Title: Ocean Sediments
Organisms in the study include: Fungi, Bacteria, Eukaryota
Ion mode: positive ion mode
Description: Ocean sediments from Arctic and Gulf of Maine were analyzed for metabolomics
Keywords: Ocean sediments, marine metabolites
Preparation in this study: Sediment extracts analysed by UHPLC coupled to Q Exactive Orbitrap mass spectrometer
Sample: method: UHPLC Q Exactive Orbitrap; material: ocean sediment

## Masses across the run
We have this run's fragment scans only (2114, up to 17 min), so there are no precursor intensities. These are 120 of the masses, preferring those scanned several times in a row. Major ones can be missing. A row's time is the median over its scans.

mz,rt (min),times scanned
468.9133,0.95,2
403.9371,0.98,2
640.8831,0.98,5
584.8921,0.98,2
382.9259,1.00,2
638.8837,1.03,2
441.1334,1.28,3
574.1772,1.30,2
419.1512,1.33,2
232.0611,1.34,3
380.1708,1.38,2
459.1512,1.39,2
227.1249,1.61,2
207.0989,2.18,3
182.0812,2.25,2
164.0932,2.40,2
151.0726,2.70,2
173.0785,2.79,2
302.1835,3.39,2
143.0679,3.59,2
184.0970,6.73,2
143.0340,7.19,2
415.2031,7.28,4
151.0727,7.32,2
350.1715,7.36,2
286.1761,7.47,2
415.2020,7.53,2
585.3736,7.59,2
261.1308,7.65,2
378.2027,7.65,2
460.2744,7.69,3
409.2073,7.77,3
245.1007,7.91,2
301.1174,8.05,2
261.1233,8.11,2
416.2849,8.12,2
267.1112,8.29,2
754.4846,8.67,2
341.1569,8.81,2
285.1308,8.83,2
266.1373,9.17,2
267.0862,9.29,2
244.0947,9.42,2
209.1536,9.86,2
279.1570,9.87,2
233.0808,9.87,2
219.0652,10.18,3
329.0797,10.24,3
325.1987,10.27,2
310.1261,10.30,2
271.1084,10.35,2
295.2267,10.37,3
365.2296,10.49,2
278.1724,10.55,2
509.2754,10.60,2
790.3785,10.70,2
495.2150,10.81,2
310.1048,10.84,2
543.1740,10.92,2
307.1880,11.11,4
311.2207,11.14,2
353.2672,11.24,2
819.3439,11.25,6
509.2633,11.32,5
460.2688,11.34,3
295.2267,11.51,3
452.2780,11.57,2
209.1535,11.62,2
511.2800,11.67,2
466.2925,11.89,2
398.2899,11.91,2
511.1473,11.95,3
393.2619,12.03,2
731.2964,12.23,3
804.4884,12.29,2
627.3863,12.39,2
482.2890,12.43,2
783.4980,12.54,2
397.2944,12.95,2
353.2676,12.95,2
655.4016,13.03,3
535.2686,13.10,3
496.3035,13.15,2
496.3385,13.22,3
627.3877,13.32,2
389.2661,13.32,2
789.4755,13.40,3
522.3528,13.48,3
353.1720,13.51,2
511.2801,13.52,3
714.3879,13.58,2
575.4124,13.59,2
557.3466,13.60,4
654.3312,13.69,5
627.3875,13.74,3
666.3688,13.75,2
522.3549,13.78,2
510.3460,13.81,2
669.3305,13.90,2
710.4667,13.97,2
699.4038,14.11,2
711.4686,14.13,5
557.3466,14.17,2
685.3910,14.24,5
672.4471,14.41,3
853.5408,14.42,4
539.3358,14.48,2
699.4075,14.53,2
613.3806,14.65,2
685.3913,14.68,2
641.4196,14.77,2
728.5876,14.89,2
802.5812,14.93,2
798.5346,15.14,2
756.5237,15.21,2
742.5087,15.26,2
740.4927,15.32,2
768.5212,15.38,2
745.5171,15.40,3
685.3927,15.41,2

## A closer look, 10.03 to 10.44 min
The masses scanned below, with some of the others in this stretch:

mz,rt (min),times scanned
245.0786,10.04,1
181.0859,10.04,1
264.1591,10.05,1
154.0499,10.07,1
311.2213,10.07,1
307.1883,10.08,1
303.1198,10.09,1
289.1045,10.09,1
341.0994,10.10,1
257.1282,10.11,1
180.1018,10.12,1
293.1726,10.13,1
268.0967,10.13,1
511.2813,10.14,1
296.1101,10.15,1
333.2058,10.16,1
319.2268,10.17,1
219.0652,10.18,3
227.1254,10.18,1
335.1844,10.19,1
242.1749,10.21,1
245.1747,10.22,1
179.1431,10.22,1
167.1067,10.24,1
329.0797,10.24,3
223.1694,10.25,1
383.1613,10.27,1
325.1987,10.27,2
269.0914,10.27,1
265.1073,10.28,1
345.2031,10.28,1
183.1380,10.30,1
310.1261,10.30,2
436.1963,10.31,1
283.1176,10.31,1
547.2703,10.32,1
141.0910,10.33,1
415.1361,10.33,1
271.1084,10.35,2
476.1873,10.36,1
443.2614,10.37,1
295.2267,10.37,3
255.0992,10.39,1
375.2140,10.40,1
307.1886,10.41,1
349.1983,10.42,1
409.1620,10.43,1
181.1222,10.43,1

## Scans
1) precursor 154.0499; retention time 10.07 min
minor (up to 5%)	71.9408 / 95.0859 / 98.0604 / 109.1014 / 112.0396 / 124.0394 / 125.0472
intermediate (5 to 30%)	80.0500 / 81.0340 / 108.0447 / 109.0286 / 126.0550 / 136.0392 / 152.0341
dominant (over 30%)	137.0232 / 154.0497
Composition C7H8NO3+; not identified further. (p = 1.00)

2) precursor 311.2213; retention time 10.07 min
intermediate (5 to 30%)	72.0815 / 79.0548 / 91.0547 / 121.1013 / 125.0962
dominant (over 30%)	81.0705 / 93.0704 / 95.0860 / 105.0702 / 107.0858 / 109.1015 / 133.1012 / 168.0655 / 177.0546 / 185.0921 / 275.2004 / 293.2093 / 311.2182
Losses from the precursor: 2 H2O to 275.2004. Composition C18H31O4+; not identified further. (p = 1.00)

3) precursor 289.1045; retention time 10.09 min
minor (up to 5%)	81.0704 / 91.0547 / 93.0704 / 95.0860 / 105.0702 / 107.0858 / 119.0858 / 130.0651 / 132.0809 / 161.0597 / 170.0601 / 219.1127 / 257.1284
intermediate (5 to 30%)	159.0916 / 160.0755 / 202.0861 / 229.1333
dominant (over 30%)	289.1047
Low-mass fragments fit 159.0916 C10H11N2+, 132.0809 C9H10N+, 130.0651 C9H8N+, 105.0702 C8H9+, 81.0704 C6H9+. Commonly read as 159.0916 (tryptophan immonium), 130.0651 (indole methylene), though other structures fit. Tentative formulas, best first: C12H13N6O3+, score 0.40. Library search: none.

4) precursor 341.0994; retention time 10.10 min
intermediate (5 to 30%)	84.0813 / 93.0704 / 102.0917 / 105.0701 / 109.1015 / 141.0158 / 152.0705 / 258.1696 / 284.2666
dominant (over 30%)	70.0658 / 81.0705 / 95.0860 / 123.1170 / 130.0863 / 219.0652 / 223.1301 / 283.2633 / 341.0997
Low-mass fragments fit 130.0863 C6H12NO2+, 123.1170 C9H15+, 95.0860 C7H11+, 81.0705 C6H9+, 70.0658 C4H8N+. Commonly read as 70.0658 (proline immonium), though other structures fit. Formula: undetermined. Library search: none.

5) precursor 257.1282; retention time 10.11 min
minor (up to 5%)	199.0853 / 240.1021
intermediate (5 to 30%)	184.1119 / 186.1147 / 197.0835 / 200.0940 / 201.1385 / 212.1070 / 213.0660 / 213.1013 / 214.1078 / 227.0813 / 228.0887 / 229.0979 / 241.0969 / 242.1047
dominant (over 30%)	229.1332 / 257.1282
Composition C15H17N2O2+; not identified further. (p = 0.93)

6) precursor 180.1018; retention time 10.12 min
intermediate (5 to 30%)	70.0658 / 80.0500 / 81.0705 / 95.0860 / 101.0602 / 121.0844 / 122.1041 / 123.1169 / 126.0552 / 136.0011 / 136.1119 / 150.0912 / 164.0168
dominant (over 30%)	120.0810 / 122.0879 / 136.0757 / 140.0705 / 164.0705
Fragment formulas: 164.0705 C9H10NO2+, 140.0705 C7H10NO2+, 136.0757 C8H10NO+, 120.0810 C8H10N+. Composition C10H14NO2+; not identified further. (p = 0.99)

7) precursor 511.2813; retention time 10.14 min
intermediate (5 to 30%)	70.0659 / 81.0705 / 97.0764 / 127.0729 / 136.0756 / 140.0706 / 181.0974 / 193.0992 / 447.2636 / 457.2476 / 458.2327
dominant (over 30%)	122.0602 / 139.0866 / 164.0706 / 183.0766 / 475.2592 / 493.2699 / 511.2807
Peaks explained: 493.2699 C29H37N2O5+, 183.0766 C8H11N2O3+, 139.0866 C7H11N2O+. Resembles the [M+H]+ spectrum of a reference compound (CC(=O)C1C(C)CC2C1C=CC1C3CC=CC(=O)NCCCc4[nH]c(O)c(c4O)C(=O)C=CC3CC12, m/z 493.2697); the precursor differs by +H2O. Ion formula C29H39N2O6+. Suggests water added: a hydrated form, or a less dehydrated ion of the same compound. The link is tentative.

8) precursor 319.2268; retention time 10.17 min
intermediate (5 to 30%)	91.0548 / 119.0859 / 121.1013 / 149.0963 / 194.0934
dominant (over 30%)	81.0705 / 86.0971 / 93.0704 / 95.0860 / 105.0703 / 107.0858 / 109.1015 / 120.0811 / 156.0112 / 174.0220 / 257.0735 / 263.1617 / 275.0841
Low-mass fragments fit 105.0703 C8H9+, 95.0860 C7H11+, 93.0704 C7H9+, 86.0971 C5H12N+, 81.0705 C6H9+. Commonly read as 86.0971 (leucine or isoleucine immonium), though other structures fit. Formula: undetermined. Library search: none.

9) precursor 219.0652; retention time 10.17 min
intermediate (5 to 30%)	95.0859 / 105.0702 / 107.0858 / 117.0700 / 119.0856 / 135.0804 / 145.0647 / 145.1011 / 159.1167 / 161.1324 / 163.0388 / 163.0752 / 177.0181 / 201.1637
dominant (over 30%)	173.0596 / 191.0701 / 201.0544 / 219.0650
Likely formula C12H10O4 ([M+H]+, ion C12H11O4+). (p = 0.84).
Structure candidates for C12H10O4 [M+H]+, most likely first:
- Orthosporinin, CC=Cc1cc2cc(O)cc(O)c2c(=O)o1, p=0.11
- other, p=0.89

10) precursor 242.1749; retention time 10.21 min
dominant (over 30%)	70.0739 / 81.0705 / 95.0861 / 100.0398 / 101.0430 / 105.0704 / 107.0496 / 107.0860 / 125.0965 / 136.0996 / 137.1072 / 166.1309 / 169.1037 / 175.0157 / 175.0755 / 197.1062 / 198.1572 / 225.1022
Tentative composition C13H24NO3+. (p = 0.86)

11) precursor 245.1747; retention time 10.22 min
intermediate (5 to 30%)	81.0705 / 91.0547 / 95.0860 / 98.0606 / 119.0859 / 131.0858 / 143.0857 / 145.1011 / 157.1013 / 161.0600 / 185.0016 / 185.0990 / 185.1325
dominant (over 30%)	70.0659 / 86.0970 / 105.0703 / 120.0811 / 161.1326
Low-mass fragments fit 120.0811 C8H10N+, 95.0860 C7H11+, 86.0970 C5H12N+, 81.0705 C6H9+, 70.0659 C4H8N+. Commonly read as 120.0811 (phenylalanine immonium), 86.0970 (leucine or isoleucine immonium), 70.0659 (proline immonium), though other structures fit. Formula: undetermined. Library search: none.

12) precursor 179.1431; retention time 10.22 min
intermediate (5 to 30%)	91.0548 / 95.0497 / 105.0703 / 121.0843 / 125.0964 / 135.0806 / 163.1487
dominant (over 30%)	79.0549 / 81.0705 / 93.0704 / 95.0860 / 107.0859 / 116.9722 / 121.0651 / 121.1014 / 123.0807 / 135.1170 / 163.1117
Composition C12H19O+; not identified further. (p = 1.00)

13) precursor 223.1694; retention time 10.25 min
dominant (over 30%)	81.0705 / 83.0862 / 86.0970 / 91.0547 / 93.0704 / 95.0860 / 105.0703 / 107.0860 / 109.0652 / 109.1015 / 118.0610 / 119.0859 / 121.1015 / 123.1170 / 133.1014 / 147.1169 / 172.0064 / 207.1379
Low-mass fragments fit 121.1015 C9H13+, 109.1015 C8H13+, 95.0860 C7H11+, 83.0862 C6H11+, 81.0705 C6H9+. Formula: undetermined. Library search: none.

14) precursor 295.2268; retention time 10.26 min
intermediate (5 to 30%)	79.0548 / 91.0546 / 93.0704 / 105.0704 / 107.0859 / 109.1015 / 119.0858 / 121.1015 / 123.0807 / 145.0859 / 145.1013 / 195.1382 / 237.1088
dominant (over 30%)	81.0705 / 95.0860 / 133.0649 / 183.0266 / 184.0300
Low-mass fragments fit 107.0859 C8H11+, 105.0704 C8H9+, 95.0860 C7H11+, 93.0704 C7H9+, 81.0705 C6H9+. Formula: undetermined. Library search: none.

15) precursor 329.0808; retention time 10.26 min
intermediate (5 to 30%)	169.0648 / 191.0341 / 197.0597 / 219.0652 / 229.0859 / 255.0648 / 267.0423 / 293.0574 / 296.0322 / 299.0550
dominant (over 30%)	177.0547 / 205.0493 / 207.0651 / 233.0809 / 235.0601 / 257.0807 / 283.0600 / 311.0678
Tentative formulas, best first: C18H14FO5+, score 0.19. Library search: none.

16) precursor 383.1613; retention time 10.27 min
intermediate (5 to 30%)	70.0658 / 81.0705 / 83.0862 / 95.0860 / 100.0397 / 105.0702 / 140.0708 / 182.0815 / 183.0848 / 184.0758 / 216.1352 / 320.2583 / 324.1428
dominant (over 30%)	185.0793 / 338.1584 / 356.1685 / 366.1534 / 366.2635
Low-mass fragments fit 100.0397 C4H6NO2+, 95.0860 C7H11+, 83.0862 C6H11+, 81.0705 C6H9+, 70.0658 C4H8N+. Commonly read as 70.0658 (proline immonium), though other structures fit. Formula: undetermined. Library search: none.

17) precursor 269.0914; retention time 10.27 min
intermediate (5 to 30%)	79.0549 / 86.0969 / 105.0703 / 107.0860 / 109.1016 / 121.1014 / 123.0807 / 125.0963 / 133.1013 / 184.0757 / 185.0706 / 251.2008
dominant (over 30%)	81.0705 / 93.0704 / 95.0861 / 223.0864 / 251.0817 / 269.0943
Losses from the precursor: H2O to 251.0817, CH2O2 to 223.0864. Tentative formulas, best first: C15H13N2O3+, score 0.86. The first would be C15H12N2O3 as [M+H]+. Under C15H13N2O3+: fragment formulas: 251.0817 C15H11N2O2+, 223.0864 C14H11N2O+, 185.0706 C11H9N2O+, 184.0757 C12H10NO+, 105.0703 C8H9+, 93.0704 C7H9+. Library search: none.

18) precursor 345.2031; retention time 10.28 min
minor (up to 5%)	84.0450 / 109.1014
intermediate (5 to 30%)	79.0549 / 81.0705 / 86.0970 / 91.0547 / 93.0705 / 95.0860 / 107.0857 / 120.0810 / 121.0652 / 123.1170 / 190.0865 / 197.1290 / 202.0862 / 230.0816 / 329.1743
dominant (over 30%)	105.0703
Low-mass fragments fit 121.0652 C8H9O+, 105.0703 C8H9+, 95.0860 C7H11+, 86.0970 C5H12N+, 81.0705 C6H9+. Tentative formulas, best first: C17H33N2OS2+, score 0.22. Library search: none.

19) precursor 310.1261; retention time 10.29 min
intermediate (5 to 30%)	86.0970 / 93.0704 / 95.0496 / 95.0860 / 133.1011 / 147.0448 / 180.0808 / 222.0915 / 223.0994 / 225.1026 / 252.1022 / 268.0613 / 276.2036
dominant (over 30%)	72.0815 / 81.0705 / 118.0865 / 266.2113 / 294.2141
Low-mass fragments fit 118.0865 C5H12NO2+, 95.0860 C7H11+, 93.0704 C7H9+, 81.0705 C6H9+, 72.0815 C4H10N+. Formula: undetermined. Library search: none.

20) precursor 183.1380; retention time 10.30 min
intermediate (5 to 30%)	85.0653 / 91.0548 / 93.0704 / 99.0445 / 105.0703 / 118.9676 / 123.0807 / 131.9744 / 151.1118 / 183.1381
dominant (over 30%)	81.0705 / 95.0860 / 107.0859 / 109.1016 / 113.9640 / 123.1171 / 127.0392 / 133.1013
Losses from the precursor: CH4O to 151.1118, C2H4O2 to 123.1171. Likely formula C11H18O2 ([M+H]+, ion C11H19O2+). (p = 0.85)

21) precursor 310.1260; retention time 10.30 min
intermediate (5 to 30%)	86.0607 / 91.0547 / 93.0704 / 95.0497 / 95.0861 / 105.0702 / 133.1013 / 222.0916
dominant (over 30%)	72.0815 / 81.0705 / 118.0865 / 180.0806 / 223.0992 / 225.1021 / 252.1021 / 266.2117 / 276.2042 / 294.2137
Low-mass fragments fit 118.0865 C5H12NO2+, 95.0861 C7H11+, 93.0704 C7H9+, 81.0705 C6H9+, 72.0815 C4H10N+. Formula: undetermined. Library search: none.

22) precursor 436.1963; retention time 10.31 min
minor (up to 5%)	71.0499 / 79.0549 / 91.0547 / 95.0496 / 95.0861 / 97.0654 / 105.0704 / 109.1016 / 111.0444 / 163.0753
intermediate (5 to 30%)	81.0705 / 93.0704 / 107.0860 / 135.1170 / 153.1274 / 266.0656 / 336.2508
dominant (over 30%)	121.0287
Fragments: 153.1274 C10H17O+, 135.1170 C10H15+, 121.0287 C7H5O2+, 81.0705 C6H9+. Composition C22H30NO8+; not identified further. (p = 0.95) Likely class: Carboxylic acids and derivatives.

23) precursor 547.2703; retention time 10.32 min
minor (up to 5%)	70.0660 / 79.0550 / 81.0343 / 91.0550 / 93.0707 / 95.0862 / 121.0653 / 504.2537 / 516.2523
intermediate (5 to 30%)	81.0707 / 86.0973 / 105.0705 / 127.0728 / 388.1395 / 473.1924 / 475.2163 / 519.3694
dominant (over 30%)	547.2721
Low-mass fragments fit 105.0705 C8H9+, 95.0862 C7H11+, 93.0707 C7H9+, 91.0550 C7H7+, 79.0550 C6H7+. Commonly read as 91.0550 (benzyl or tropylium), though other structures fit. Formula: undetermined. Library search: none.

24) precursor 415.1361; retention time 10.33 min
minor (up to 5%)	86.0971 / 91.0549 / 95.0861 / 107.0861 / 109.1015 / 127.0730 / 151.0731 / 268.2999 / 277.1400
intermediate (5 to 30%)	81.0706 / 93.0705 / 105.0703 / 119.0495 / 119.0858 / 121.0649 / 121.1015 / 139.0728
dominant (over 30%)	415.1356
Low-mass fragments fit 121.1015 C9H13+, 121.0649 C8H9O+, 119.0858 C9H11+, 105.0703 C8H9+, 93.0705 C7H9+. Formula: undetermined. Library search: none.

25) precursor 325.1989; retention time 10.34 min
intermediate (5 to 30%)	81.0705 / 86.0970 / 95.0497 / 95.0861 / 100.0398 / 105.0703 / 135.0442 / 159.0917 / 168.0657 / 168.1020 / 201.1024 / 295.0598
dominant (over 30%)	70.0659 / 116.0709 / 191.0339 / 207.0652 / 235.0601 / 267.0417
Low-mass fragments fit 159.0917 C10H11N2+, 116.0709 C5H10NO2+, 100.0398 C4H6NO2+, 95.0497 C6H7O+, 70.0659 C4H8N+. Commonly read as 159.0917 (tryptophan immonium), 70.0659 (proline immonium), though other structures fit. Formula: undetermined. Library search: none.

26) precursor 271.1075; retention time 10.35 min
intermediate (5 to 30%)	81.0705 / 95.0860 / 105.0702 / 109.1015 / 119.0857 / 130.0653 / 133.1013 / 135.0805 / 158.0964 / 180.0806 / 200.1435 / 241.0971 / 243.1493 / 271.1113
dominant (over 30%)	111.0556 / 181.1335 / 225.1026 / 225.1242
Losses from the precursor: CH2O to 241.0971, CH2O2 to 225.1026. Low-mass fragments fit 158.0964 C11H12N+, 135.0805 C9H11O+, 111.0556 C5H7N2O+, 109.1015 C8H13+, 95.0860 C7H11+. Formula: undetermined. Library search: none.

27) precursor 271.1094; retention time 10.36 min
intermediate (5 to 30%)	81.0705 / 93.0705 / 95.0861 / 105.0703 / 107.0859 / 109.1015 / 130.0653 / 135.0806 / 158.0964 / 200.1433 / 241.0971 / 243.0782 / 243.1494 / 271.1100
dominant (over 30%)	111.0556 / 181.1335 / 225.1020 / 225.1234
Low-mass fragments fit 158.0964 C11H12N+, 135.0806 C9H11O+, 111.0556 C5H7N2O+, 95.0861 C7H11+, 81.0705 C6H9+. Formula: undetermined. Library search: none.

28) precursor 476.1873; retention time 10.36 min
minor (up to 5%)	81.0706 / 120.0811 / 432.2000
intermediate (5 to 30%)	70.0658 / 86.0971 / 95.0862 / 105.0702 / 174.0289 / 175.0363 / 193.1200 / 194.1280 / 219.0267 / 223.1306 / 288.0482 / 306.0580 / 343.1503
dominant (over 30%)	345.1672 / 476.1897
Likely formula C22H31NO9 ([M+Na]+, ion C22H31NNaO9+). (p = 0.93)

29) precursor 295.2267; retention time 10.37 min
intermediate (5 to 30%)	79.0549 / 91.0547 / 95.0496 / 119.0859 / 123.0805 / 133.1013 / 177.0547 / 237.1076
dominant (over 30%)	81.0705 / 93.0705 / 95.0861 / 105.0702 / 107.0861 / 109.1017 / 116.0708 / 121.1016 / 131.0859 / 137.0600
Low-mass fragments fit 109.1017 C8H13+, 105.0702 C8H9+, 95.0861 C7H11+, 93.0705 C7H9+, 81.0705 C6H9+. Formula: undetermined. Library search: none.

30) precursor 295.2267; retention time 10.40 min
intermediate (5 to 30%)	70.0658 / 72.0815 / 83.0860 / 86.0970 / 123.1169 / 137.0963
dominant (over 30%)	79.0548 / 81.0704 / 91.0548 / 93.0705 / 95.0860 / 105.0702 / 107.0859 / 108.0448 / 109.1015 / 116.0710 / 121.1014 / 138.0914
Low-mass fragments fit 107.0859 C8H11+, 105.0702 C8H9+, 95.0860 C7H11+, 93.0705 C7H9+, 81.0704 C6H9+. Formula: undetermined. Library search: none.

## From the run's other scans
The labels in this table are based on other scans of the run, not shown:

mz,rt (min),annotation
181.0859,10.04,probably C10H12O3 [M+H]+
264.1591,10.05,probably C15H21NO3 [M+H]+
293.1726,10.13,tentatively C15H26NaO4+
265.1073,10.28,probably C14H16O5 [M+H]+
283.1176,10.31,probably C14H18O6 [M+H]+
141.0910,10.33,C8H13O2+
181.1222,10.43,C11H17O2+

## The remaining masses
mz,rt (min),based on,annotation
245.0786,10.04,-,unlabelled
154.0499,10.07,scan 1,C7H8NO3+
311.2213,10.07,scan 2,C18H31O4+
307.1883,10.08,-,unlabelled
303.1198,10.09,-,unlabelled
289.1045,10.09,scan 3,unlabelled
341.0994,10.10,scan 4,unlabelled
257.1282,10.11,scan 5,C15H17N2O2+
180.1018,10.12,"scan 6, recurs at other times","C10H14NO2+ (perhaps background, or a peak's tail)"
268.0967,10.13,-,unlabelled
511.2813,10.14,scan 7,C29H39N2O6+
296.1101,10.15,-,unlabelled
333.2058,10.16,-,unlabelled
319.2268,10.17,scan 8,unlabelled
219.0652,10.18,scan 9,probably C12H10O4 [M+H]+
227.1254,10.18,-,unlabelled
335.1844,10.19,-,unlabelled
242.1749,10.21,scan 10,tentatively C13H24NO3+
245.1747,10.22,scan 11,unlabelled
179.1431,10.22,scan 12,C12H19O+
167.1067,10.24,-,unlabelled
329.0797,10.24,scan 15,unlabelled
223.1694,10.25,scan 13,unlabelled
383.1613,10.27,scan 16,unlabelled
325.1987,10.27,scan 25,unlabelled
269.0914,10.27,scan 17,unlabelled
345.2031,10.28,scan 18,unlabelled
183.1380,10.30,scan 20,probably C11H18O2 [M+H]+
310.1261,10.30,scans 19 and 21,unlabelled
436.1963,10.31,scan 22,C22H30NO8+
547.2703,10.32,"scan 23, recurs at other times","unlabelled (perhaps background, or a peak's tail)"
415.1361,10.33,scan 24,unlabelled
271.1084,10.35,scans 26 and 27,unlabelled
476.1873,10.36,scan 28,probably C22H31NO9 [M+Na]+
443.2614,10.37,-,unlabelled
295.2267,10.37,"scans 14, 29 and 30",unlabelled
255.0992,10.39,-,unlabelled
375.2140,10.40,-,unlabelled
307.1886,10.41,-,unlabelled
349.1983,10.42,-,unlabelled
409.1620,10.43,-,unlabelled